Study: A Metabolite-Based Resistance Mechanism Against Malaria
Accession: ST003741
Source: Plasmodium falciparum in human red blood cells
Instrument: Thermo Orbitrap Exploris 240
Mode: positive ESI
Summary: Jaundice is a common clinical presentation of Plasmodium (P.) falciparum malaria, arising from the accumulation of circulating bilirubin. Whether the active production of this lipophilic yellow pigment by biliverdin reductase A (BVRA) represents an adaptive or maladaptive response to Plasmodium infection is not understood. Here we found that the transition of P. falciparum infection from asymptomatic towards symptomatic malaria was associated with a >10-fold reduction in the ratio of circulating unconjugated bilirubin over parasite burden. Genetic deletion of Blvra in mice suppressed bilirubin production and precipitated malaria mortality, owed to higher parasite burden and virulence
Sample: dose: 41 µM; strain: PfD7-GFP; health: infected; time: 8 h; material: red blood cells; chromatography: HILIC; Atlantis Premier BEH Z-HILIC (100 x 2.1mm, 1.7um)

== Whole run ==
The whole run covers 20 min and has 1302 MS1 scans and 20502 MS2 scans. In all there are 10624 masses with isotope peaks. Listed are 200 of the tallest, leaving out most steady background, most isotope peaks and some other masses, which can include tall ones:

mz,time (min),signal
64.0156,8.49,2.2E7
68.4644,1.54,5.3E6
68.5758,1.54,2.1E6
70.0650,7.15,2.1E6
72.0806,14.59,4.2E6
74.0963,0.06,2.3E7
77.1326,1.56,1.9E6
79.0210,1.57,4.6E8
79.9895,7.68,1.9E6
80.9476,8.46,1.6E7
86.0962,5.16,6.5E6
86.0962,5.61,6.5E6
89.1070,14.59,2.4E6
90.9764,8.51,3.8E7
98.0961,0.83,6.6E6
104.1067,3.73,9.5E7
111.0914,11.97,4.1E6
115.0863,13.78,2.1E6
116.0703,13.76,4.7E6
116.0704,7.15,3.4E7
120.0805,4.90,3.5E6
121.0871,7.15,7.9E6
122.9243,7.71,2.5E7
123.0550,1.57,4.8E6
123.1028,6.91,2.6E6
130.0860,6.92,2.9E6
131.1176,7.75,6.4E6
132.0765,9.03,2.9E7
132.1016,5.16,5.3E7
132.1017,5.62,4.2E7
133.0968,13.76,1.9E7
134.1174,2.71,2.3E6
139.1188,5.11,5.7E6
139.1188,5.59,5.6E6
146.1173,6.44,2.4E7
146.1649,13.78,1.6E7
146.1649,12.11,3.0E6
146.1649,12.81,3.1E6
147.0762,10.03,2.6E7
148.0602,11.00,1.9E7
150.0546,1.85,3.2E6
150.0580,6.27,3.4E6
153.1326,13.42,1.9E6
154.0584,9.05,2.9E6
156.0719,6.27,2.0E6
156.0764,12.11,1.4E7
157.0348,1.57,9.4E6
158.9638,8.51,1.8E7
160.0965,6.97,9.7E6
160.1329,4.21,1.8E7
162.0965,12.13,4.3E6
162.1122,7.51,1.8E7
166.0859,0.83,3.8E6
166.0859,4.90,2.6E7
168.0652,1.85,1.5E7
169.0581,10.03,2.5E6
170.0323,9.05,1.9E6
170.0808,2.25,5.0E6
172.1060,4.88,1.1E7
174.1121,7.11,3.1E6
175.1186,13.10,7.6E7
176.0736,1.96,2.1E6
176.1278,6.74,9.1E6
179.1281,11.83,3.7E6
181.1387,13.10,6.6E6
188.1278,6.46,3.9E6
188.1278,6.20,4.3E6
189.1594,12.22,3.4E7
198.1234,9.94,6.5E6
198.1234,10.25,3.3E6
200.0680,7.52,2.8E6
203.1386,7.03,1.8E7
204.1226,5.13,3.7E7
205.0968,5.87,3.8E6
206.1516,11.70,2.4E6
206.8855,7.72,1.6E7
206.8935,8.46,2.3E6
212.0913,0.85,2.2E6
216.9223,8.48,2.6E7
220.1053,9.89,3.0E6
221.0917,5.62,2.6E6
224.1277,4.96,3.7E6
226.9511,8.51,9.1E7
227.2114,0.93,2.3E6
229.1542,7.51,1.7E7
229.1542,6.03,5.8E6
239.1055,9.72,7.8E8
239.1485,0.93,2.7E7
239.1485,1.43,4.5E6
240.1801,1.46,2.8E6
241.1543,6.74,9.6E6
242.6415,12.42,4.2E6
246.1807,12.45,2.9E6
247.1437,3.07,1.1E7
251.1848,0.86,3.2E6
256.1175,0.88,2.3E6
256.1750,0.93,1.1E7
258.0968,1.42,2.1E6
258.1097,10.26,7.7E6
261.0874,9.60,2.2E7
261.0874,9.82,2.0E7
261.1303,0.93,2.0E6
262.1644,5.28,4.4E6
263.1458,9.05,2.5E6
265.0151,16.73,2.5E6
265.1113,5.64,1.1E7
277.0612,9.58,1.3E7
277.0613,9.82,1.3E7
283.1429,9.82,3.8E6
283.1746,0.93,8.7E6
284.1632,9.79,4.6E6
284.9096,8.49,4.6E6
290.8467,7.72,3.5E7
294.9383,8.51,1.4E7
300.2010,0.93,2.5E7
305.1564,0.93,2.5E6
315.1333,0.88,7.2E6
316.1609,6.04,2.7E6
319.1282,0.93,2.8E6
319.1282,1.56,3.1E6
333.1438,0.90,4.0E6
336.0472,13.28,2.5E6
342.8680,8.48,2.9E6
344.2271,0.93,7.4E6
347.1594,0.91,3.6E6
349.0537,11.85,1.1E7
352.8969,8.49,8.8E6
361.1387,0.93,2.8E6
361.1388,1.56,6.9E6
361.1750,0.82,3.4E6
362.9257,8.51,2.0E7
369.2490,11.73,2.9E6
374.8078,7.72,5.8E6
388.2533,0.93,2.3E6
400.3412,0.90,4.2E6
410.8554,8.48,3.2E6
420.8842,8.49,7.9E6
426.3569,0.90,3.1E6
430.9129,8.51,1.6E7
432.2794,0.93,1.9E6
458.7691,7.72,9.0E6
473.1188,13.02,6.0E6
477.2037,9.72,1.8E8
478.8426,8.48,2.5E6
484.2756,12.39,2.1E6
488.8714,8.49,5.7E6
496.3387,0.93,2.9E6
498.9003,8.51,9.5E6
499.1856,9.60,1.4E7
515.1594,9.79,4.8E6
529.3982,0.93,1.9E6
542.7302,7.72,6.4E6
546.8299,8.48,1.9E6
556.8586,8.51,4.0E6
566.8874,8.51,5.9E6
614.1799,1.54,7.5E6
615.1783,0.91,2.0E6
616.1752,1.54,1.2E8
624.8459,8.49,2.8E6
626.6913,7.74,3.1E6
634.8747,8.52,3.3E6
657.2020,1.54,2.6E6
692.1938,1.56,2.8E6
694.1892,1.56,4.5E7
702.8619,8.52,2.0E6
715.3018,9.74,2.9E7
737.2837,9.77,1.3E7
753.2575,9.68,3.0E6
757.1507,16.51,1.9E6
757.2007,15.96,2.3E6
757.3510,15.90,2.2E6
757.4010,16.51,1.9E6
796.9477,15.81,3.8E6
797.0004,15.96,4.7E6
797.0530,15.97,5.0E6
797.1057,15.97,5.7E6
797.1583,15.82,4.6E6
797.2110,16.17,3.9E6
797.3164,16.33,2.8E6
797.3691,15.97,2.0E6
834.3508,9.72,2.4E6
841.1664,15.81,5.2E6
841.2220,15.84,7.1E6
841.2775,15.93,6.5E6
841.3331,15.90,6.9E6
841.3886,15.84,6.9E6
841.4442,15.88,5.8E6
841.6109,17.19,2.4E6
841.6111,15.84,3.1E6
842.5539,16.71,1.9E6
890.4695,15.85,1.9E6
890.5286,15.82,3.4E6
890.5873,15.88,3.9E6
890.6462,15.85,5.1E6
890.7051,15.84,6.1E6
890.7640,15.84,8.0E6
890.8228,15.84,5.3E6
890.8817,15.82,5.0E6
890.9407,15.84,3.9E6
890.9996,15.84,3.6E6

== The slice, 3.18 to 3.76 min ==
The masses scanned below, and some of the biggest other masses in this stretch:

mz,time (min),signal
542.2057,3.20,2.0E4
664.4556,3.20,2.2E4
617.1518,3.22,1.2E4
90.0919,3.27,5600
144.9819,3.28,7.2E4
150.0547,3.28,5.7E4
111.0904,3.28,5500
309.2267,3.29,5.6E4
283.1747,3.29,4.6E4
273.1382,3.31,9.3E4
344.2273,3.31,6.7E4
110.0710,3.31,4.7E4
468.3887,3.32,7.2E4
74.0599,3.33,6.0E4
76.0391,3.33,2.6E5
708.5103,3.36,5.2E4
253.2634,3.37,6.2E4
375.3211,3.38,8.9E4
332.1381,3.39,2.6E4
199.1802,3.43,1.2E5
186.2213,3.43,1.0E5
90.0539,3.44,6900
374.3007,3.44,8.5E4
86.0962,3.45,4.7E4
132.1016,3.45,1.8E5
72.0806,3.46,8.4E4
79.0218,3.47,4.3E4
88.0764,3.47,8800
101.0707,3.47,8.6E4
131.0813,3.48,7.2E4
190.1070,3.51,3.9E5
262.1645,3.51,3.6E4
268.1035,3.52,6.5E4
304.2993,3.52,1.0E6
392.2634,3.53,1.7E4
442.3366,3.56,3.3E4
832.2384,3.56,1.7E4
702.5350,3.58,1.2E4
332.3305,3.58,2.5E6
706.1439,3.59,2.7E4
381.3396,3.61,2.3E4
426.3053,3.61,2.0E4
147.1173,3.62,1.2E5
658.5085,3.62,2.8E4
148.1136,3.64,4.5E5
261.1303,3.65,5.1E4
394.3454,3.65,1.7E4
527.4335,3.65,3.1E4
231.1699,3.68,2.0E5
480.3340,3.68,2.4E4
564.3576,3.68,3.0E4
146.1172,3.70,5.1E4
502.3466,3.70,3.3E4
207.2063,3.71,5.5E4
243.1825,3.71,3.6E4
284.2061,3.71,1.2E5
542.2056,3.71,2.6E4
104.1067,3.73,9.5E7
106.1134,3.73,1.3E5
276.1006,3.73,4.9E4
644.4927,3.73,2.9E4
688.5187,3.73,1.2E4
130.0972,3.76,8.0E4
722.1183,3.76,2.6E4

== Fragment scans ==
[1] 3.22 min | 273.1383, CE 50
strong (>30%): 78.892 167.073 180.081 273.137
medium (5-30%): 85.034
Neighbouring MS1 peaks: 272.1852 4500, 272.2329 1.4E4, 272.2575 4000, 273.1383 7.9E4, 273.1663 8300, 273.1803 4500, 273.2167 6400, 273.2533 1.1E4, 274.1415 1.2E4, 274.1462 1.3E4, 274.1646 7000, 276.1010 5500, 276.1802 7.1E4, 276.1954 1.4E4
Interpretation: Ion formula C19H17N2+; adduct and structure open. A better scan would help confirm this.
Possible structures for C19H16N2 [M+H]+ (probability):
9-(2-pyridin-2-ylethyl)carbazole, c1ccc(CCn2c3ccccc3c3ccccc32)nc1 (0.07)
9-(2-pyridin-4-ylethyl)carbazole, c1ccc2c(c1)c1ccccc1n2CCc1ccncc1 (0.05)
not listed (0.88)
Annotated peaks:
167.073 C12H9N+•
180.081 C13H10N+
273.137 C19H17N2+ (precursor)

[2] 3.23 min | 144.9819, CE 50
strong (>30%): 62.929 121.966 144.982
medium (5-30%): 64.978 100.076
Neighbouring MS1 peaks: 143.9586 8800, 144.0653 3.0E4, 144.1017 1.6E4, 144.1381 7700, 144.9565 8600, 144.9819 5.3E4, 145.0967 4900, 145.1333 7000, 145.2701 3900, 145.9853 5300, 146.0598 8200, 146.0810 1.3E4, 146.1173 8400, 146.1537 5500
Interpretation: Likely inorganic or metal-containing ion.

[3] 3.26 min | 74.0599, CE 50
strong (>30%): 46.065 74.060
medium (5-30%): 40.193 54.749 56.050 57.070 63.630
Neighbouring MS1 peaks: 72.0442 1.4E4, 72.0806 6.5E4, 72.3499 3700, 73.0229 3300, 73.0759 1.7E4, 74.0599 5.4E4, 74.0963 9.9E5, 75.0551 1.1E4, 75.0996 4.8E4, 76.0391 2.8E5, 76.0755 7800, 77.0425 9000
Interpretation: Ion C3H8NO+, likely [M+H]+ of C3H7NO; structure open. The spectrum may be mixed.
Possible structures for C3H7NO [M+H]+ (probability):
Dimethylformamide, CN(C)C=O (0.49)
N-Methylacetamide, CNC(C)=O (0.11)
not listed (0.40)
Annotated peaks:
46.065 C2H8N+
56.050 C3H6N+
74.060 C3H8NO+ (precursor)

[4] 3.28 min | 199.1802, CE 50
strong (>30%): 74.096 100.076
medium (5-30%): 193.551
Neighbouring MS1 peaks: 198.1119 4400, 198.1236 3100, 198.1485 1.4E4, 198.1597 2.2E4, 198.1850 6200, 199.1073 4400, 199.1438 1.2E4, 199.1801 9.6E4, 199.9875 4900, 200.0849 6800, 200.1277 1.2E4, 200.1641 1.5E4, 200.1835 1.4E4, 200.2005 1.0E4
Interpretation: Ion C11H23N2O+, likely [M+H]+ of C11H22N2O; structure open.
Possible structures for C11H22N2O [M+H]+ (probability):
3-cyclohexyl-1,1-diethylurea, CCN(CC)C(=O)NC1CCCCC1 (0.21)
not listed (0.79)
Annotated peaks:
74.096 C4H12N+
100.076 C5H10NO+

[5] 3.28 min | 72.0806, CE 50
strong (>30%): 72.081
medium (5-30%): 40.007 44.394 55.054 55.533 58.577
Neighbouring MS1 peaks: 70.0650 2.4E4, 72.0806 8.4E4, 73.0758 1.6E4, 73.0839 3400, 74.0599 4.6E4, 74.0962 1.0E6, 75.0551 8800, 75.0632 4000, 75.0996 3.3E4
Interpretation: Ion formula C4H10N+; adduct and structure open. A better scan would help confirm this.

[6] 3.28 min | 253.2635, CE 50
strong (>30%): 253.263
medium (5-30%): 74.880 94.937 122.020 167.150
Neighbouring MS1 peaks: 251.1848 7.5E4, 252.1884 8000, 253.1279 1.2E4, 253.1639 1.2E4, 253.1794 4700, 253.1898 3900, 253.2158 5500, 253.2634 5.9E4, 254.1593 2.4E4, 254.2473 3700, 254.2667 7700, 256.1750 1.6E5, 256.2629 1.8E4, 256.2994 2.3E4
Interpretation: Tentative composition C16H33N2+. A better scan would help confirm this.

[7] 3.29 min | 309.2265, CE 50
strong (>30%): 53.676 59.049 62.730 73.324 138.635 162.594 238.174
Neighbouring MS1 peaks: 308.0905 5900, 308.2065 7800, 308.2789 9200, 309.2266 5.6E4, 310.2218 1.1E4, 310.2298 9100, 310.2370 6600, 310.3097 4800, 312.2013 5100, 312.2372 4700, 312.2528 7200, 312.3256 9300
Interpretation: Ion formula C15H33O6+; adduct and structure open. A better scan would help confirm this. Some main peaks are unassigned, so the spectrum may be mixed.

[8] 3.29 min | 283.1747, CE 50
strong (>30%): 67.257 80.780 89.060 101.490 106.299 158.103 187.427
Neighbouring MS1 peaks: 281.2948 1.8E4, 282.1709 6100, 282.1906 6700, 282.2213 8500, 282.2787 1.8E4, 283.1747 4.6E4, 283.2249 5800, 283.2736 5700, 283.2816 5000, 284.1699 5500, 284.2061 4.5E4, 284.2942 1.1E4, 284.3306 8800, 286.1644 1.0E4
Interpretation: Ion formula C12H27O7+; adduct and structure open. A better scan would help confirm this. Some main peaks are unassigned, so the spectrum may be mixed.

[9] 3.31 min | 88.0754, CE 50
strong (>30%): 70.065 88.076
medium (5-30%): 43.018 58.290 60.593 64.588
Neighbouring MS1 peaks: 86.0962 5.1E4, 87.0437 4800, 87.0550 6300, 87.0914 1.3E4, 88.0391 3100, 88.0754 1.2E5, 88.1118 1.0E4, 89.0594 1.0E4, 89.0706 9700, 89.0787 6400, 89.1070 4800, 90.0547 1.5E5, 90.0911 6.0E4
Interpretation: Ion C4H10NO+, likely [M+H]+ of C4H9NO; structure open.
Possible structures for C4H9NO [M+H]+ (probability):
Dimethylacetamide, CC(=O)N(C)C (0.24)
3-aminobutan-2-one, CC(=O)C(C)N (0.07)
pyrrolidin-3-ol, OC1CCNC1 (0.04)
2-(1-Aziridinyl)ethanol, OCCN1CC1 (0.03)
not listed (0.62)
Annotated peaks:
43.018 C2H3O+
70.065 C4H8N+
88.076 C4H10NO+ (precursor)

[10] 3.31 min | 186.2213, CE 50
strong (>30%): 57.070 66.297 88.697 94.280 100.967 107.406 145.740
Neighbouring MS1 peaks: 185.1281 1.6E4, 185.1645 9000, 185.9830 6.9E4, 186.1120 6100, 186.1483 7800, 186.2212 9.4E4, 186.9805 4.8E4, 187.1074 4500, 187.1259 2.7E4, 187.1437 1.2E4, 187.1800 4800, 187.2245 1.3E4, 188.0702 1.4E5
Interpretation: Ion formula C12H28N+; adduct and structure open. Some main peaks are unassigned, so the spectrum may be mixed. The spectrum may be mixed.

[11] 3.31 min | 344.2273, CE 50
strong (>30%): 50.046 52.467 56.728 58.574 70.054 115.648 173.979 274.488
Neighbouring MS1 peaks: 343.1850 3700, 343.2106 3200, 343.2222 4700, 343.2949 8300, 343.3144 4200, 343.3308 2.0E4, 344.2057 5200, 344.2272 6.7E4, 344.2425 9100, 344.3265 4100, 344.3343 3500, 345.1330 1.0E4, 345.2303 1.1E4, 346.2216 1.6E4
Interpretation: Tentative composition C14H34NO8+. A better scan would help confirm this. Some main peaks are unassigned, so the spectrum may be mixed.

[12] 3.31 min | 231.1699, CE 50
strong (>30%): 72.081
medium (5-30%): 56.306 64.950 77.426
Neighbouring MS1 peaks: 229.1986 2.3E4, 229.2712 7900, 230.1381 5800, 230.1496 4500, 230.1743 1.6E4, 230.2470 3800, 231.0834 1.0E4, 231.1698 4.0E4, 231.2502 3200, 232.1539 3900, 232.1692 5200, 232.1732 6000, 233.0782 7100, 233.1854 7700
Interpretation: Ion formula C11H23N2O3+; adduct and structure open. A better scan would help confirm this.
Annotated peaks:
72.081 C4H10N+

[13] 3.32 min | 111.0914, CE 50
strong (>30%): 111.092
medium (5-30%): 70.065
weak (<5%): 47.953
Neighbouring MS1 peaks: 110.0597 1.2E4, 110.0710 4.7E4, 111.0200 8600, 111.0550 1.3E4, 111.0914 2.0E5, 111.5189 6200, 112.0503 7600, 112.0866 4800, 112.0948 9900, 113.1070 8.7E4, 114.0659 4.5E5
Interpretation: Ion formula C6H11N2+; adduct and structure open. A better scan would help confirm this.
Annotated peaks:
70.065 C4H8N+
111.092 C6H11N2+ (precursor)

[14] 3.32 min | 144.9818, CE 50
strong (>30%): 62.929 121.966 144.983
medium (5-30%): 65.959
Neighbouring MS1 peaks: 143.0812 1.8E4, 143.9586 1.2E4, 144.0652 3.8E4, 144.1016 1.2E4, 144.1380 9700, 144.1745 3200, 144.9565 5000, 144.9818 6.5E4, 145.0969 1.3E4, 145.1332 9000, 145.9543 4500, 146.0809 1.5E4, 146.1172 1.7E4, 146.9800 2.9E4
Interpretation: Likely inorganic or metal-containing ion. A better scan would help confirm this.

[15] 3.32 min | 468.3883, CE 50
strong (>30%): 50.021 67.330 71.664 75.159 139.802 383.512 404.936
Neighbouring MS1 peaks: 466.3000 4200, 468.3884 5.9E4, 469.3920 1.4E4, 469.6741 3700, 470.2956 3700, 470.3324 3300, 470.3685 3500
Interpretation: Tentative composition C24H54NO7+. A better scan would help confirm this. Some main peaks are unassigned, so the spectrum may be mixed.

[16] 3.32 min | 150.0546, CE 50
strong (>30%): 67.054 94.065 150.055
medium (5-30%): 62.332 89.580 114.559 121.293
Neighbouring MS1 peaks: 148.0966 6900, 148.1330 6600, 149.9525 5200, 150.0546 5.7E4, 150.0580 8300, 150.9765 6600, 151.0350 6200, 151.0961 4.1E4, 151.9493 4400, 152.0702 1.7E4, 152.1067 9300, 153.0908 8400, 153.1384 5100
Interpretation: Ion C8H8NO2+, likely [M+H]+ of C8H7NO2; structure open.
Possible structures (probability):
3-methyl-7H-furo[3,4-b]pyridin-5-one, Cc1cnc2c(c1)C(=O)OC2 as [M+H]+ (0.08)
Pyridoxal, Cc1ncc(CO)c(C=O)c1O as [M+H-H2O]+ (0.07)
3-methyl-3H-furo[3,2-b]pyridin-2-one, CC1C(=O)Oc2cccnc21 as [M+H]+ (0.05)
7-methyl-3H-furo[2,3-c]pyridin-2-one, Cc1nccc2c1OC(=O)C2 as [M+H]+ (0.05)
not listed (0.75)
Annotated peaks:
67.054 C5H7+
94.065 C6H8N+
150.055 C8H8NO2+ (precursor)

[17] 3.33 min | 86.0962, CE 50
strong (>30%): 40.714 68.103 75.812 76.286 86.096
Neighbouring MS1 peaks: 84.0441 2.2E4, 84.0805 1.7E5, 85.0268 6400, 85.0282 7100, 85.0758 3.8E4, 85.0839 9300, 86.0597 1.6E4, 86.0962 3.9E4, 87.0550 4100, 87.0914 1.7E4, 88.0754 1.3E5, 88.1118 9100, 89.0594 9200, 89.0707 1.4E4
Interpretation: Ion formula C5H12N+; adduct and structure open. A better scan would help confirm this. Some main peaks are unassigned, so the spectrum may be mixed.

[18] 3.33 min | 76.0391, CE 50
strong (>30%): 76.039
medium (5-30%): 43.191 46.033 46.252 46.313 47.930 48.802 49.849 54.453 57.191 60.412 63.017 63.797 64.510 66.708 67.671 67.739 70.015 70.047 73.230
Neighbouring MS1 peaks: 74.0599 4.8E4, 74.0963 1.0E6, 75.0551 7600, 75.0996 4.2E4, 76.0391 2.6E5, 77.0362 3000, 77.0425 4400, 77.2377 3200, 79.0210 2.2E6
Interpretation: Tentative composition C2H6NO2+. Some main peaks are unassigned, so the spectrum may be mixed.

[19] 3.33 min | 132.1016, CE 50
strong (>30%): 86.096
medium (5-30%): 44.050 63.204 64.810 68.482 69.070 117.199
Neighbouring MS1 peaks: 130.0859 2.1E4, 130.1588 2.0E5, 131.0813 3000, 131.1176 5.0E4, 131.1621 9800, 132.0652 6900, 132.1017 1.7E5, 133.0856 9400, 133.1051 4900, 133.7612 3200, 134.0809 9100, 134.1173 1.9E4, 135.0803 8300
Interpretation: Likely Leucine, CC(C)CC(N)C(=O)O or a close isomer (C6H13NO2, [M+H]+). Class: Carboxylic acids and derivatives.
Annotated peaks:
44.050 C2H6N+
69.070 C5H9+
86.096 C5H12N+

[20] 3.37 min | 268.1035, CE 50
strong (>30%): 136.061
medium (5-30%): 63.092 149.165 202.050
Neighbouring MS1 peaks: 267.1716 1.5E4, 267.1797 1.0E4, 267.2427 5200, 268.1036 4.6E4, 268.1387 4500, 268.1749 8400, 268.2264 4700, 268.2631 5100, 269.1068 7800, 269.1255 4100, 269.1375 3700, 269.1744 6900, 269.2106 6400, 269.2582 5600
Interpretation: Ion formula C10H14N5O4+; adduct and structure open.
Possible structures for C10H13N5O4 [M+H]+ (probability):
2-(hydroxymethyl)-5-(2-imino-1H-purin-9-yl)oxolane-3,4-diol, N=c1nc2c(c[nH]1)ncn2C1OC(CO)C(O)C1O (0.15)
Adenosine, Nc1ncnc2c1ncn2C1OC(CO)C(O)C1O (0.06)
2-(6-aminopurin-9-yl)oxane-3,4,5-triol, Nc1ncnc2c1ncn2C1OCC(O)C(O)C1O (0.04)
not listed (0.75)
Annotated peaks:
136.061 C5H6N5+

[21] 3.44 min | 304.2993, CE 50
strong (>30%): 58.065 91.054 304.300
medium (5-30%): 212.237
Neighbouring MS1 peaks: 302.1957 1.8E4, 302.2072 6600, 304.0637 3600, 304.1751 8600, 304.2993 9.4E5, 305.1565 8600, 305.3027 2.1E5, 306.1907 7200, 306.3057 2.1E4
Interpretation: Ion formula C21H38N+; adduct and structure open. Class: Benzene and substituted derivatives.
Annotated peaks:
58.065 C3H8N+
91.054 C7H7+
212.237 C14H30N+
304.300 C21H38N+ (precursor)

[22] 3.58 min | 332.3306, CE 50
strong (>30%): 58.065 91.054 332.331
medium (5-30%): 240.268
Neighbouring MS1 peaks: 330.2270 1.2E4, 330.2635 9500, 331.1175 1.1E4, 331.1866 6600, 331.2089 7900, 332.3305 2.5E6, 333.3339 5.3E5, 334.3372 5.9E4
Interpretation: Ion formula C23H42N+; adduct and structure open. Class: Benzene and substituted derivatives.
Annotated peaks:
58.065 C3H8N+
91.054 C7H7+
240.268 C16H34N+
332.331 C23H42N+ (precursor)

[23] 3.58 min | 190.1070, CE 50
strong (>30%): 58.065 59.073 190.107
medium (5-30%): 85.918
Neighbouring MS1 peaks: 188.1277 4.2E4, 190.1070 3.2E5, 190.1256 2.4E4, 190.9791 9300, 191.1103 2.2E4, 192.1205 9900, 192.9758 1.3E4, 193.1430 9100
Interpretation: Ion formula C8H16NO4+; adduct and structure open.
Annotated peaks:
58.065 C3H8N+
190.107 C8H16NO4+ (precursor)

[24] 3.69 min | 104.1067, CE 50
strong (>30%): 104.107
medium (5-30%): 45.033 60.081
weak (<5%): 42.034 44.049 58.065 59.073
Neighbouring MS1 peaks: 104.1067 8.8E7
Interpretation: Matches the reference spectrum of Choline. Formula C5H14NO, ion [M]+, structure C[N+](C)(C)CCO. A positional isomer or stereoisomer could give the same spectrum. Belongs to Organonitrogen compounds.
Annotated peaks:
44.049 C2H6N+
45.033 C2H5O+
58.065 C3H8N+ dimethyliminium
60.081 C3H10N+ protonated trimethylamine
104.107 C5H14NO+ (precursor)

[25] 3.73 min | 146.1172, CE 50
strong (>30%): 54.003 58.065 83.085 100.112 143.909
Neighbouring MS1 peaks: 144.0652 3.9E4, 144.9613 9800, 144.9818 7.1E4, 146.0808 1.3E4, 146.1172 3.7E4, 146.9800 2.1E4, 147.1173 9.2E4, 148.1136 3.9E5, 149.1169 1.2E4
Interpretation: Ion formula C7H16NO2+; adduct and structure open. Class: Carboxylic acids and derivatives.
Annotated peaks:
58.065 C3H8N+
83.085 C6H11+
100.112 C6H14N+

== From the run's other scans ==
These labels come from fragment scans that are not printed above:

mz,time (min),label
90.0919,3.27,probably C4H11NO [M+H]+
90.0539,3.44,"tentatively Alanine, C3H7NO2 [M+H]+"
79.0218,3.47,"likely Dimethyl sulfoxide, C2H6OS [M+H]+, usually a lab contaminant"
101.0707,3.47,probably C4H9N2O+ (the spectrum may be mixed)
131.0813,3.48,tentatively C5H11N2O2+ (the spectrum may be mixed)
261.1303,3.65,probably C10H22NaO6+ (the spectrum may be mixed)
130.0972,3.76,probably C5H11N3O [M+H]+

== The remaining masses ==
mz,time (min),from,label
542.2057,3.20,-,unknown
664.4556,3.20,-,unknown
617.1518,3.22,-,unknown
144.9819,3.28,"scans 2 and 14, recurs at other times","probably an inorganic or metal-containing ion (perhaps background, or a peak's tail)"
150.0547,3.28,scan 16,probably C8H7NO2 [M+H]+
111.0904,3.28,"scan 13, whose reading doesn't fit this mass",unknown
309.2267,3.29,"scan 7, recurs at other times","probably C15H33O6+ (the spectrum may be mixed) (perhaps background, or a peak's tail)"
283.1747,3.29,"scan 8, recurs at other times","probably C12H27O7+ (the spectrum may be mixed) (perhaps background, or a peak's tail)"
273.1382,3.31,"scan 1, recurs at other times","probably C19H17N2+ (perhaps background, or a peak's tail)"
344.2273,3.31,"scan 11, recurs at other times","tentatively C14H34NO8+ (the spectrum may be mixed) (perhaps background, or a peak's tail)"
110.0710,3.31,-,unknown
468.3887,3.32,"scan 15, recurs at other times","tentatively C24H54NO7+ (the spectrum may be mixed) (perhaps background, or a peak's tail)"
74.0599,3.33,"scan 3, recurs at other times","probably C3H7NO [M+H]+ (the spectrum may be mixed) (perhaps background, or a peak's tail)"
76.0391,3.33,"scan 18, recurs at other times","tentatively C2H6NO2+ (the spectrum may be mixed) (perhaps background, or a peak's tail)"
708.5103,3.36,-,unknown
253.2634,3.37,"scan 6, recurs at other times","tentatively C16H33N2+ (perhaps background, or a peak's tail)"
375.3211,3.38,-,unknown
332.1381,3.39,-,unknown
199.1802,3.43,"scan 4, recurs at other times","probably C11H22N2O [M+H]+ (perhaps background, or a peak's tail)"
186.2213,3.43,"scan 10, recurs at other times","probably C12H28N+ (the spectrum may be mixed) (perhaps background, or a peak's tail)"
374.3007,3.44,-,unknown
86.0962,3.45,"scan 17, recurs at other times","probably C5H12N+ (the spectrum may be mixed) (perhaps background, or a peak's tail)"
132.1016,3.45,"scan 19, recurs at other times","likely Leucine or an isomer, C6H13NO2 [M+H]+ (perhaps background, or a peak's tail)"
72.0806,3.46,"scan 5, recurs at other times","probably C4H10N+ (perhaps background, or a peak's tail)"
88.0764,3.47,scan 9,probably C4H9NO [M+H]+
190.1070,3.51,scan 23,C8H16NO4+
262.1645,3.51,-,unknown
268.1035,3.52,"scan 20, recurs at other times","C10H14N5O4+ (perhaps background, or a peak's tail)"
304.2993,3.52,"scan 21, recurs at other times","C21H38N+ (perhaps background, or a peak's tail)"
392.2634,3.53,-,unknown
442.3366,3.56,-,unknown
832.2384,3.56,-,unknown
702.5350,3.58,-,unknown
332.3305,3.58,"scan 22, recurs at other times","C23H42N+ (perhaps background, or a peak's tail)"
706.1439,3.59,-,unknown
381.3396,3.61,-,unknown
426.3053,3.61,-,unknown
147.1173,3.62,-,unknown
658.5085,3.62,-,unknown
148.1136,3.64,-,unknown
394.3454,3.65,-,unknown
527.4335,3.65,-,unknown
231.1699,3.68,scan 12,probably C11H23N2O3+
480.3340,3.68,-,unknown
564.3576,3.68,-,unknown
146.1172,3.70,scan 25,C7H16NO2+
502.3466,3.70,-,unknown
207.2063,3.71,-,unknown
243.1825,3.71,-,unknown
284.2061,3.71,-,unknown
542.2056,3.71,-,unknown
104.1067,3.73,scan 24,"putatively Choline, C5H14NO [M]+"
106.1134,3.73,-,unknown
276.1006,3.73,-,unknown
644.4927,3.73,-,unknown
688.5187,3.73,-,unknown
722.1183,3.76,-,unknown